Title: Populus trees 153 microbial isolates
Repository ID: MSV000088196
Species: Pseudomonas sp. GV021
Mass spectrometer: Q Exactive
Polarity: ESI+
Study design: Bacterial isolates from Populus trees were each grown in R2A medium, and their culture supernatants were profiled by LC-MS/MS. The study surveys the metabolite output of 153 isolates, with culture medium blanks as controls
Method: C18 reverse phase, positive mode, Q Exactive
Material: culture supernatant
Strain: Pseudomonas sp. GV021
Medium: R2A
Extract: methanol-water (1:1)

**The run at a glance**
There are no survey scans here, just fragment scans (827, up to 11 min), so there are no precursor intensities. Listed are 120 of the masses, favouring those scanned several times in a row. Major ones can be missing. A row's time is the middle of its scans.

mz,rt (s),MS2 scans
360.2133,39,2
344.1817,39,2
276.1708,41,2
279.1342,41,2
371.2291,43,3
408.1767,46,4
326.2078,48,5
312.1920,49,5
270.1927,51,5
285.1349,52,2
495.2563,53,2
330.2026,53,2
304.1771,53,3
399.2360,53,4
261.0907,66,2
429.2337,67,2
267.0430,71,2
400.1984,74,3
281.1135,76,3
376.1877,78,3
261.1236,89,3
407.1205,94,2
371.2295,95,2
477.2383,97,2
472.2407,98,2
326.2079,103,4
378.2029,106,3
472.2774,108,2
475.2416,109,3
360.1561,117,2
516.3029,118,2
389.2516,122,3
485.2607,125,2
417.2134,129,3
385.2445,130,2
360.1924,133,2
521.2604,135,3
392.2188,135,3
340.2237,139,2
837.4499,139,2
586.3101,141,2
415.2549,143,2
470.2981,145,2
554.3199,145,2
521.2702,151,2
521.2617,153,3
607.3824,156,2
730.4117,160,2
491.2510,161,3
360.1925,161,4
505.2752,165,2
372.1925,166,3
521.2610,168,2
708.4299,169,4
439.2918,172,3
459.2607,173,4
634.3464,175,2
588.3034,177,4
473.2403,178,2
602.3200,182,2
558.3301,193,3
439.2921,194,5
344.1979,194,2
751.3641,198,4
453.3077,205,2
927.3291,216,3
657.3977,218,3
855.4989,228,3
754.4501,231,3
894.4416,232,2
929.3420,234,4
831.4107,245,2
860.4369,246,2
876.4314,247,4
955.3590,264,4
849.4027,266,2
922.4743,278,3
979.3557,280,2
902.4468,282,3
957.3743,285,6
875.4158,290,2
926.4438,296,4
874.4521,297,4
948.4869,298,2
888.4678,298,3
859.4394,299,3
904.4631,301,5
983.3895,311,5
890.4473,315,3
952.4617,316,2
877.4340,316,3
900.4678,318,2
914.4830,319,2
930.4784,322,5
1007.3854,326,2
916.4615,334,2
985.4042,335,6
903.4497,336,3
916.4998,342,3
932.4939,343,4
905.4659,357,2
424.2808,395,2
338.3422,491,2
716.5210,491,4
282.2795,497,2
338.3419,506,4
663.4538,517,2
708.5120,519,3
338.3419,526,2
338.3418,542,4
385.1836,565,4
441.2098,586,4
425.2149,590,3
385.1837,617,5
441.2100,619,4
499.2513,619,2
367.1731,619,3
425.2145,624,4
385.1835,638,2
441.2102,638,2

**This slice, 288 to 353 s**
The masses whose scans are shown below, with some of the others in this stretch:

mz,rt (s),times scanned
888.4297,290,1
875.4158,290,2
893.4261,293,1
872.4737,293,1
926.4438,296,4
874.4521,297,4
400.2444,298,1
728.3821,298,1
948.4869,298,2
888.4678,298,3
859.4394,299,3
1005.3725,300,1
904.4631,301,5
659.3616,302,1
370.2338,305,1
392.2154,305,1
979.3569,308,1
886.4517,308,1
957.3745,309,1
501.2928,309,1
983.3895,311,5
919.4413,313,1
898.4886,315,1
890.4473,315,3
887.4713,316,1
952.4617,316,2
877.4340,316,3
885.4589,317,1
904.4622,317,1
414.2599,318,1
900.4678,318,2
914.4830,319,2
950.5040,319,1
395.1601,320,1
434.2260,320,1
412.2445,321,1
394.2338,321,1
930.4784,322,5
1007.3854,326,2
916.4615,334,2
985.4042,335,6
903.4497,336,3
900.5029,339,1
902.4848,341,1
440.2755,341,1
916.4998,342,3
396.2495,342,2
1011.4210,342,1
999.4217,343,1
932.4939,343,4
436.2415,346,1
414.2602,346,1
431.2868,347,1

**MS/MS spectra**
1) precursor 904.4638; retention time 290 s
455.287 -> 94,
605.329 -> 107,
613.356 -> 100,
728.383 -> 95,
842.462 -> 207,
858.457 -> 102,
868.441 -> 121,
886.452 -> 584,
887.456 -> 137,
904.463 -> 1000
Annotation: Neutral losses: H2O to 886.452, 2 H2O to 868.441, CH2O2 to 858.457. No formula scored well. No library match.

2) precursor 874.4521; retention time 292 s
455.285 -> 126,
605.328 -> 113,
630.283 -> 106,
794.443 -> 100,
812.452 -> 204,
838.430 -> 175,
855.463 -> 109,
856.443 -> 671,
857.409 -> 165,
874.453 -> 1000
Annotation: Tentative composition C53H64NO10+. Confidence 0.54.
Peak formulas, by exact mass:
  874.453 = precursor
  856.443 = C53H62NO9+ (H2O lost)
  838.430 = C53H60NO8+ (2 H2O lost)
  812.452 = C52H62NO7+ (CH2O3 lost)
  794.443 = C52H60NO6+ (CH4O4 lost)
  605.328 = C40H45O5+
  455.285 = C21H43O10+
Structure candidates for C53H63NO10 [M+H]+, most likely first:
  CCCC1(O)C2CCC(=O)C(Cc3cccc(c3)CC(O)C=C3CC(c4cc(CO)cc(NCC(C)O)c4)C#CC4CC(=O)Oc5c4cc(c(O)c5C4CCCCC4)CC1OC3=O)C2: 19%
  CCCC1(O)C2CCC(=O)C(Cc3cccc(c3)C3(CCCC3)C(O)C=C3CC(c4cc(CO)cc(NCC(C)O)c4)C#CC4CC(=O)Oc5c4cc(c(O)c5CC)CC1OC3=O)C2: 13%
  none of these: 68%

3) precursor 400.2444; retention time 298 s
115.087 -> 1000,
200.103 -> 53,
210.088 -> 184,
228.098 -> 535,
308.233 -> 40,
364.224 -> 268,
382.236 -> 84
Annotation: C19H34N3O6+; most likely C19H33N3O6 as [M+H]+. No structure assigned. Confidence 0.86. Class: Carboxylic acids and derivatives.
Peak formulas, by exact mass:
  364.224 = C19H30N3O4+ (2 H2O lost)
  308.233 = C17H30N3O2+ (C2H4O4 lost)
  228.098 = C9H14N3O4+
  210.088 = C9H12N3O3+
  200.103 = C8H14N3O3+
  115.087 = C5H11N2O+
Structure candidates for C19H33N3O6 [M+H]+, most likely first:
  CCCCCCCCCC(=O)NC(C(=O)NC1CCCNC1=O)C(O)C(=O)O (in silico): 12%
  none of these: 88%

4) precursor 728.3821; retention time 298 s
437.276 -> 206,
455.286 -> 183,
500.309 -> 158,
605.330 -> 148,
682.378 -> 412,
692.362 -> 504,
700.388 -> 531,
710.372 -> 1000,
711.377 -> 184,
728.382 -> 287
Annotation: Neutral losses: H2O to 710.372, CO to 700.388, 2 H2O to 692.362, CH2O2 to 682.378. Ranked ion formulas (unconfirmed): C34H59NNaO14+ 0.40. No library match.

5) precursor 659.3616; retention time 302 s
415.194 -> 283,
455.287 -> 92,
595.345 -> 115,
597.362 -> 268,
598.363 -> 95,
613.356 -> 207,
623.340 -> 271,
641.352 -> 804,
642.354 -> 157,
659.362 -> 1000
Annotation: Neutral losses: H2O to 641.352, 2 H2O to 623.340, CH2O2 to 613.356, CH2O2 + H2O to 595.345. Ranked ion formulas (unconfirmed): C31H56NaO13+ 0.60. The first would be C31H56O13 as [M+Na]+. Assuming C31H56NaO13+: assigned ions: 641.352 C31H54NaO12+, 613.356 C30H54NaO11+, 597.362 C30H54NaO10+, 595.345 C30H52NaO10+, 455.287 C21H43O10+, 415.194 C18H32NaO9+. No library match.

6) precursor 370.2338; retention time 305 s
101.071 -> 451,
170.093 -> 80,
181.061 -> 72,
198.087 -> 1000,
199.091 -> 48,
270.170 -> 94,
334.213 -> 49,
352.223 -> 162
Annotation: Composition C18H32N3O5+; not identified further. Confidence 0.99. Class: Carboxylic acids and derivatives.
Peak formulas, by exact mass:
  352.223 = C18H30N3O4+ (H2O lost)
  334.213 = C18H28N3O3+ (2 H2O lost)
  270.170 = C14H24NO4+
  198.087 = C8H12N3O3+
  181.061 = C8H9N2O3+
  170.093 = C7H12N3O2+
  101.071 = C4H9N2O+

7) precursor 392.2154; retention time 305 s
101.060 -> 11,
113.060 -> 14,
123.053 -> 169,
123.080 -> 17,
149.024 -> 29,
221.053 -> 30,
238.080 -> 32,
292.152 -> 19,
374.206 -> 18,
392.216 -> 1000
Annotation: Composition C18H31N3NaO5+; not identified further. Confidence 0.97. Class: Carboxylic acids and derivatives. Another ion of the same compound would help confirm this.
Peak formulas, by exact mass:
  392.216 = precursor
  374.206 = C18H29N3NaO4+ (H2O lost)
  292.152 = C14H23NNaO4+
  238.080 = C8H13N3NaO4+
  221.053 = C8H10N2NaO4+
  149.024 = C8H5O3+
  123.080 = C8H11O+
  123.053 = C4H8N2NaO+
  113.060 = C6H9O2+
  101.060 = C5H9O2+

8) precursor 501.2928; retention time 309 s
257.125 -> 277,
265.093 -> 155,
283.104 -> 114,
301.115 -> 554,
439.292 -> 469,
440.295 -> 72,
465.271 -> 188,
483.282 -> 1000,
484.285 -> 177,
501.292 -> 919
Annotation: Neutral losses: H2O to 483.282, 2 H2O to 465.271. No formula scored well. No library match.

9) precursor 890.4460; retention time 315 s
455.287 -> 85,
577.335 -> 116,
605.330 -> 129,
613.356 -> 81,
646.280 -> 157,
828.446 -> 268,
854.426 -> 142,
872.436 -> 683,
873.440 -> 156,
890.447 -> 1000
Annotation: Neutral losses: H2O to 872.436, 2 H2O to 854.426. No formula scored well. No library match.

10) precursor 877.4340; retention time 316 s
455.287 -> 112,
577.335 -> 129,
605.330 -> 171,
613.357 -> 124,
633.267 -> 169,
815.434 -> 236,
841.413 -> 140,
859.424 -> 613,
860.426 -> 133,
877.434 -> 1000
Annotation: Neutral losses: H2O to 859.424, 2 H2O to 841.413. No formula scored well. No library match.

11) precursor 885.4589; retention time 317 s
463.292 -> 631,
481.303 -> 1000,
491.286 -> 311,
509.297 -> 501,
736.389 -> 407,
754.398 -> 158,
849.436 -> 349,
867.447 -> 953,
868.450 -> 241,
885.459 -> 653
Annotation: Neutral losses: H2O to 867.447, 2 H2O to 849.436. No formula scored well. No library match.

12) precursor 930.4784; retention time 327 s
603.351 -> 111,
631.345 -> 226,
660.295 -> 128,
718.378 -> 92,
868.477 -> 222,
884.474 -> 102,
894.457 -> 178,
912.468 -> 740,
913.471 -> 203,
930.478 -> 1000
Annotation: Neutral losses: H2O to 912.468, 2 H2O to 894.457, CH2O2 to 884.474. No formula scored well. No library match.

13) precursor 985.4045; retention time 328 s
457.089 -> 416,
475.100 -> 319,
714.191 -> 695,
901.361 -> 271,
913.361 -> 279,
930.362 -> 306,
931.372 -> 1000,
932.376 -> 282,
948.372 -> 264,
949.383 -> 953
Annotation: Neutral losses: 2 H2O to 949.383, 3 H2O to 931.372. No formula scored well. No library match.

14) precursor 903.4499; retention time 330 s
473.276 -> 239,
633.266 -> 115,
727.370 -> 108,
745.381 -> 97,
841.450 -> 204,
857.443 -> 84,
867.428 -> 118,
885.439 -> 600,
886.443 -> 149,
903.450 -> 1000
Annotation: Neutral losses: H2O to 885.439, 2 H2O to 867.428, CH2O2 to 857.443. No formula scored well. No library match.

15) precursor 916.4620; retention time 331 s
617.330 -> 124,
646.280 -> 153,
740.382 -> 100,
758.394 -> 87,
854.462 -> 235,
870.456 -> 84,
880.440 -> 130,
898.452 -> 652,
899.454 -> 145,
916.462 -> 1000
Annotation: Neutral losses: H2O to 898.452, 2 H2O to 880.440, CH2O2 to 870.456. No formula scored well. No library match.

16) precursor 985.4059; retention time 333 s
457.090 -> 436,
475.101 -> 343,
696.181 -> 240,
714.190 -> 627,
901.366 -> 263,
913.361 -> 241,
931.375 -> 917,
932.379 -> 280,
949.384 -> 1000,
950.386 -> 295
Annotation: Neutral losses: 2 H2O to 949.384, 3 H2O to 931.375. No formula scored well. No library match.

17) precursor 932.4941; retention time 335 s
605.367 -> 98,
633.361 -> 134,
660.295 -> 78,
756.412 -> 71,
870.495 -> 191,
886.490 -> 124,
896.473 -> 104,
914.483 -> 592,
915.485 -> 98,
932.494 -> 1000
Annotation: Neutral losses: H2O to 914.483, 2 H2O to 896.473, CH2O2 to 886.490. No formula scored well. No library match.

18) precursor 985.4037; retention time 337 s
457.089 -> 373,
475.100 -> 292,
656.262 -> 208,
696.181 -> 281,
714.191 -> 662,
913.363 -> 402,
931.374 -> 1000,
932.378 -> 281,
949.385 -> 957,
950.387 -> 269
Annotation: Neutral losses: 2 H2O to 949.385, 3 H2O to 931.374. No formula scored well. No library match.

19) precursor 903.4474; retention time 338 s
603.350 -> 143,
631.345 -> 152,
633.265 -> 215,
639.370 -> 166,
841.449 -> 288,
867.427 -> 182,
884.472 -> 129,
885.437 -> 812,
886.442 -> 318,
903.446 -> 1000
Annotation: Neutral losses: H2O to 885.437, 2 H2O to 867.427. No formula scored well. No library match.

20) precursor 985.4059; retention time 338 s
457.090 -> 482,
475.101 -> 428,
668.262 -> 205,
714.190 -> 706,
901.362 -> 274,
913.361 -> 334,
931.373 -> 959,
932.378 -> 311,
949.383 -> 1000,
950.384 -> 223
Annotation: Neutral losses: 2 H2O to 949.383, 3 H2O to 931.373. No formula scored well. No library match.

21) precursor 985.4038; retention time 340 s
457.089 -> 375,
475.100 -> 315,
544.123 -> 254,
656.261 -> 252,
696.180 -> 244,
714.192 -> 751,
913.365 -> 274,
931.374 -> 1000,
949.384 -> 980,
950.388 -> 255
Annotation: Neutral losses: 2 H2O to 949.384, 3 H2O to 931.374. No formula scored well. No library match.

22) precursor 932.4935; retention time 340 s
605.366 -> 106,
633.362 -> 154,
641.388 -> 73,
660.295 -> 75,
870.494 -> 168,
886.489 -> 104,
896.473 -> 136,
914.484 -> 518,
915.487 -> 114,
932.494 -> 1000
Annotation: Neutral losses: H2O to 914.484, 2 H2O to 896.473, CH2O2 to 886.489. No formula scored well. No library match.

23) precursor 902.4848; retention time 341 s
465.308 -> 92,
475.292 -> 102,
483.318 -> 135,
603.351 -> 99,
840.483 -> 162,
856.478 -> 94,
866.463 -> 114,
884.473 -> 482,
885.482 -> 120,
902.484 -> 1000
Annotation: Neutral losses: H2O to 884.473, 2 H2O to 866.463, CH2O2 to 856.478. No formula scored well. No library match.

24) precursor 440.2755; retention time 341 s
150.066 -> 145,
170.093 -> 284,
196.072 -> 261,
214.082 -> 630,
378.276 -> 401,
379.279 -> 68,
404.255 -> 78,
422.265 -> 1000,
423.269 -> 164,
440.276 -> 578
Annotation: Tentative composition C22H38N3O6+. Confidence 0.80.
Peak formulas, by exact mass:
  440.276 = precursor
  422.265 = C22H36N3O5+ (H2O lost)
  404.255 = C22H34N3O4+ (2 H2O lost)
  378.276 = C21H36N3O3+ (CH2O3 lost)
  214.082 = C8H12N3O4+
  196.072 = C8H10N3O3+
  170.093 = C7H12N3O2+
  150.066 = C7H8N3O+

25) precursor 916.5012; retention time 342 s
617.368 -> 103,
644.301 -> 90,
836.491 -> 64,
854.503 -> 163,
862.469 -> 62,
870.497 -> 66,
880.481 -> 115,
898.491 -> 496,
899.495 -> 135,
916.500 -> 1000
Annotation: Neutral losses: H2O to 898.491, 2 H2O to 880.481, CH2O2 to 870.497, 3 H2O to 862.469. No formula scored well. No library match.

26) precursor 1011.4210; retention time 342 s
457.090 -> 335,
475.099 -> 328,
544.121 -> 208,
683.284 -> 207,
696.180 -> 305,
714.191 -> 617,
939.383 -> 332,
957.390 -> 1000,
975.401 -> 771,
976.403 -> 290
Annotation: Neutral losses: 2 H2O to 975.401, 3 H2O to 957.390. No formula scored well. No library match.

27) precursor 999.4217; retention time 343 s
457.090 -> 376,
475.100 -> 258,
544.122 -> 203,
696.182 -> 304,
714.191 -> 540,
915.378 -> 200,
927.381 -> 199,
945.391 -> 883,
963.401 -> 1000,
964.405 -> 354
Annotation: Neutral losses: 2 H2O to 963.401, 3 H2O to 945.391. No formula scored well. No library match.

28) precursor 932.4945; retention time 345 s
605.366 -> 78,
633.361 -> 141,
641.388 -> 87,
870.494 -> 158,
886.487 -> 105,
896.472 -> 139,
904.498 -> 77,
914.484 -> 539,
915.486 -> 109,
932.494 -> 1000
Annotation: Neutral losses: H2O to 914.484, CO to 904.498, 2 H2O to 896.472, CH2O2 to 886.487. No formula scored well. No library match.

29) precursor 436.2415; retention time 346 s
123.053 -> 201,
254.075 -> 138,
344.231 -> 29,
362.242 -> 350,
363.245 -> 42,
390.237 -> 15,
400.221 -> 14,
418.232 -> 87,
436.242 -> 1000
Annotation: C20H35N3NaO6+; most likely C20H35N3O6 as [M+Na]+. No structure assigned. Confidence 0.79. Class: Carboxylic acids and derivatives. Another ion of the same compound would help confirm this.
Peak formulas, by exact mass:
  436.242 = precursor
  418.232 = C20H33N3NaO5+ (H2O lost)
  390.237 = C19H33N3NaO4+ (CH2O2 lost)
  362.242 = C18H33N3NaO3+ (C2H2O3 lost)
  344.231 = C18H31N3NaO2+ (C2H4O4 lost)
  254.075 = C8H13N3NaO5+
  123.053 = C4H8N2NaO+

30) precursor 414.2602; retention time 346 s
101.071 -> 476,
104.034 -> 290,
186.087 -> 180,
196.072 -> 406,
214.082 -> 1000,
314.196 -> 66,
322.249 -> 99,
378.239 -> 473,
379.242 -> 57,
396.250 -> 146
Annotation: Comes out with scan 29, and the two masses fit one molecule, C20H35N3O6, as [M+Na]+ there and [M+H]+ here. That would make the ion C20H36N3O6+.
Peak formulas, by exact mass:
  396.250 = C20H34N3O5+ (H2O lost)
  378.239 = C20H32N3O4+ (2 H2O lost)
  322.249 = C18H32N3O2+ (C2H4O4 lost)
  314.196 = C16H28NO5+
  214.082 = C8H12N3O4+
  196.072 = C8H10N3O3+
  186.087 = C7H12N3O3+
  104.034 = C3H6NO3+
  101.071 = C4H9N2O+

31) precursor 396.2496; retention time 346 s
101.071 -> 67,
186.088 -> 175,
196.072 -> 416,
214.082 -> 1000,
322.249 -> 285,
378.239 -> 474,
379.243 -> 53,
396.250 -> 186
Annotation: Tentative composition C20H34N3O5+. Confidence 0.83.
Peak formulas, by exact mass:
  396.250 = precursor
  378.239 = C20H32N3O4+ (H2O lost)
  322.249 = C18H32N3O2+ (C2H2O3 lost)
  214.082 = C8H12N3O4+
  196.072 = C8H10N3O3+
  186.088 = C7H12N3O3+
  101.071 = C4H9N2O+

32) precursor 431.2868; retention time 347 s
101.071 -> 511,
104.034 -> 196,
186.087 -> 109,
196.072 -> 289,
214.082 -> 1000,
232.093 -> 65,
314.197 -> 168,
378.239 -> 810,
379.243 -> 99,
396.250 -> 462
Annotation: Comes out with scan 29, and the two masses fit one molecule, C20H35N3O6, as [M+Na]+ there and [M+NH4]+ here. The ion is then C20H39N4O6+.
Peak formulas, by exact mass:
  396.250 = C20H34N3O5+ (H2O + NH3 lost)
  378.239 = C20H32N3O4+ (2 H2O + NH3 lost)
  314.197 = C16H28NO5+
  232.093 = C8H14N3O5+
  214.082 = C8H12N3O4+
  196.072 = C8H10N3O3+
  186.087 = C7H12N3O3+
  104.034 = C3H6NO3+
  101.071 = C4H9N2O+

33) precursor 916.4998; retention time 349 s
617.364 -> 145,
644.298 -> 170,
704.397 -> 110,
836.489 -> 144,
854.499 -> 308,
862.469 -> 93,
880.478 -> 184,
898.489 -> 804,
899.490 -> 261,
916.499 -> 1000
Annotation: Neutral losses: H2O to 898.489, 2 H2O to 880.478, 3 H2O to 862.469. No formula scored well. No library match.

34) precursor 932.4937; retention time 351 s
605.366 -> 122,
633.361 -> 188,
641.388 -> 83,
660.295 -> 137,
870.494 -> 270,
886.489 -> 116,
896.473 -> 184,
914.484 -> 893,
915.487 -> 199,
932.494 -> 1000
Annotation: Neutral losses: H2O to 914.484, 2 H2O to 896.473, CH2O2 to 886.489. No formula scored well. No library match.

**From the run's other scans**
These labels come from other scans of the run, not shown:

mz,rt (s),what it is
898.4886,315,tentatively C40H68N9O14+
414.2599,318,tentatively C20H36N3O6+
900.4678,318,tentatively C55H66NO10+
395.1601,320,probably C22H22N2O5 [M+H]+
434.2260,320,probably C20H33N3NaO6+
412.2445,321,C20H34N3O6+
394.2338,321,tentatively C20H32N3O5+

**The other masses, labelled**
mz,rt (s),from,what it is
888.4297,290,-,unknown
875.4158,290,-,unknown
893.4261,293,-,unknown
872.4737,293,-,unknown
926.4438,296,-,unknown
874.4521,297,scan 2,tentatively C53H64NO10+
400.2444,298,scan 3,probably C19H33N3O6 [M+H]+
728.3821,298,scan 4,unknown
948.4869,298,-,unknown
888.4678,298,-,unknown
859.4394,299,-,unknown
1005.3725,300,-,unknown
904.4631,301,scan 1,unknown
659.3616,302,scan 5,unknown
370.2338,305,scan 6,C18H32N3O5+
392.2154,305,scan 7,probably C18H31N3NaO5+
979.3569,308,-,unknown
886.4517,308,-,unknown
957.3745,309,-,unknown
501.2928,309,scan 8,unknown
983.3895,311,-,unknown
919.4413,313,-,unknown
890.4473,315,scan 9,unknown
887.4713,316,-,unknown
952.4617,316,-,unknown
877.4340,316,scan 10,unknown
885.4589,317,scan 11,unknown
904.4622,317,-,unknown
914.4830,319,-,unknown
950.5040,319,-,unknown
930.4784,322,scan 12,unknown
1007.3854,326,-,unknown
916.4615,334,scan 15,unknown
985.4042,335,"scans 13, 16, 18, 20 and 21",unknown
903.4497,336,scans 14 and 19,unknown
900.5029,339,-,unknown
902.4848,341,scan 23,unknown
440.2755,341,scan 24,tentatively C22H38N3O6+
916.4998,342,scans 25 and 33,unknown
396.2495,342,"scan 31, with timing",probably [M+H-H2O]+ of the molecule that gives 414.2602 (C20H35N3O6)
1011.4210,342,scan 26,unknown
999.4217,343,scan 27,unknown
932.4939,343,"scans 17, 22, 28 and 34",unknown
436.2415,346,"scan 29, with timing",probably [M+Na]+ of the molecule that gives 414.2602 (C20H35N3O6)
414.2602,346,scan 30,probably C20H35N3O6 [M+H]+
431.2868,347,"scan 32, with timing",probably [M+NH4]+ of the molecule that gives 414.2602 (C20H35N3O6)

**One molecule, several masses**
- At 346 s, 4 masses probably come from one molecule, C20H35N3O6: 414.2602 [M+H]+, 436.2415 [M+Na]+, 431.2868 [M+NH4]+ and 396.2495 [M+H-H2O]+.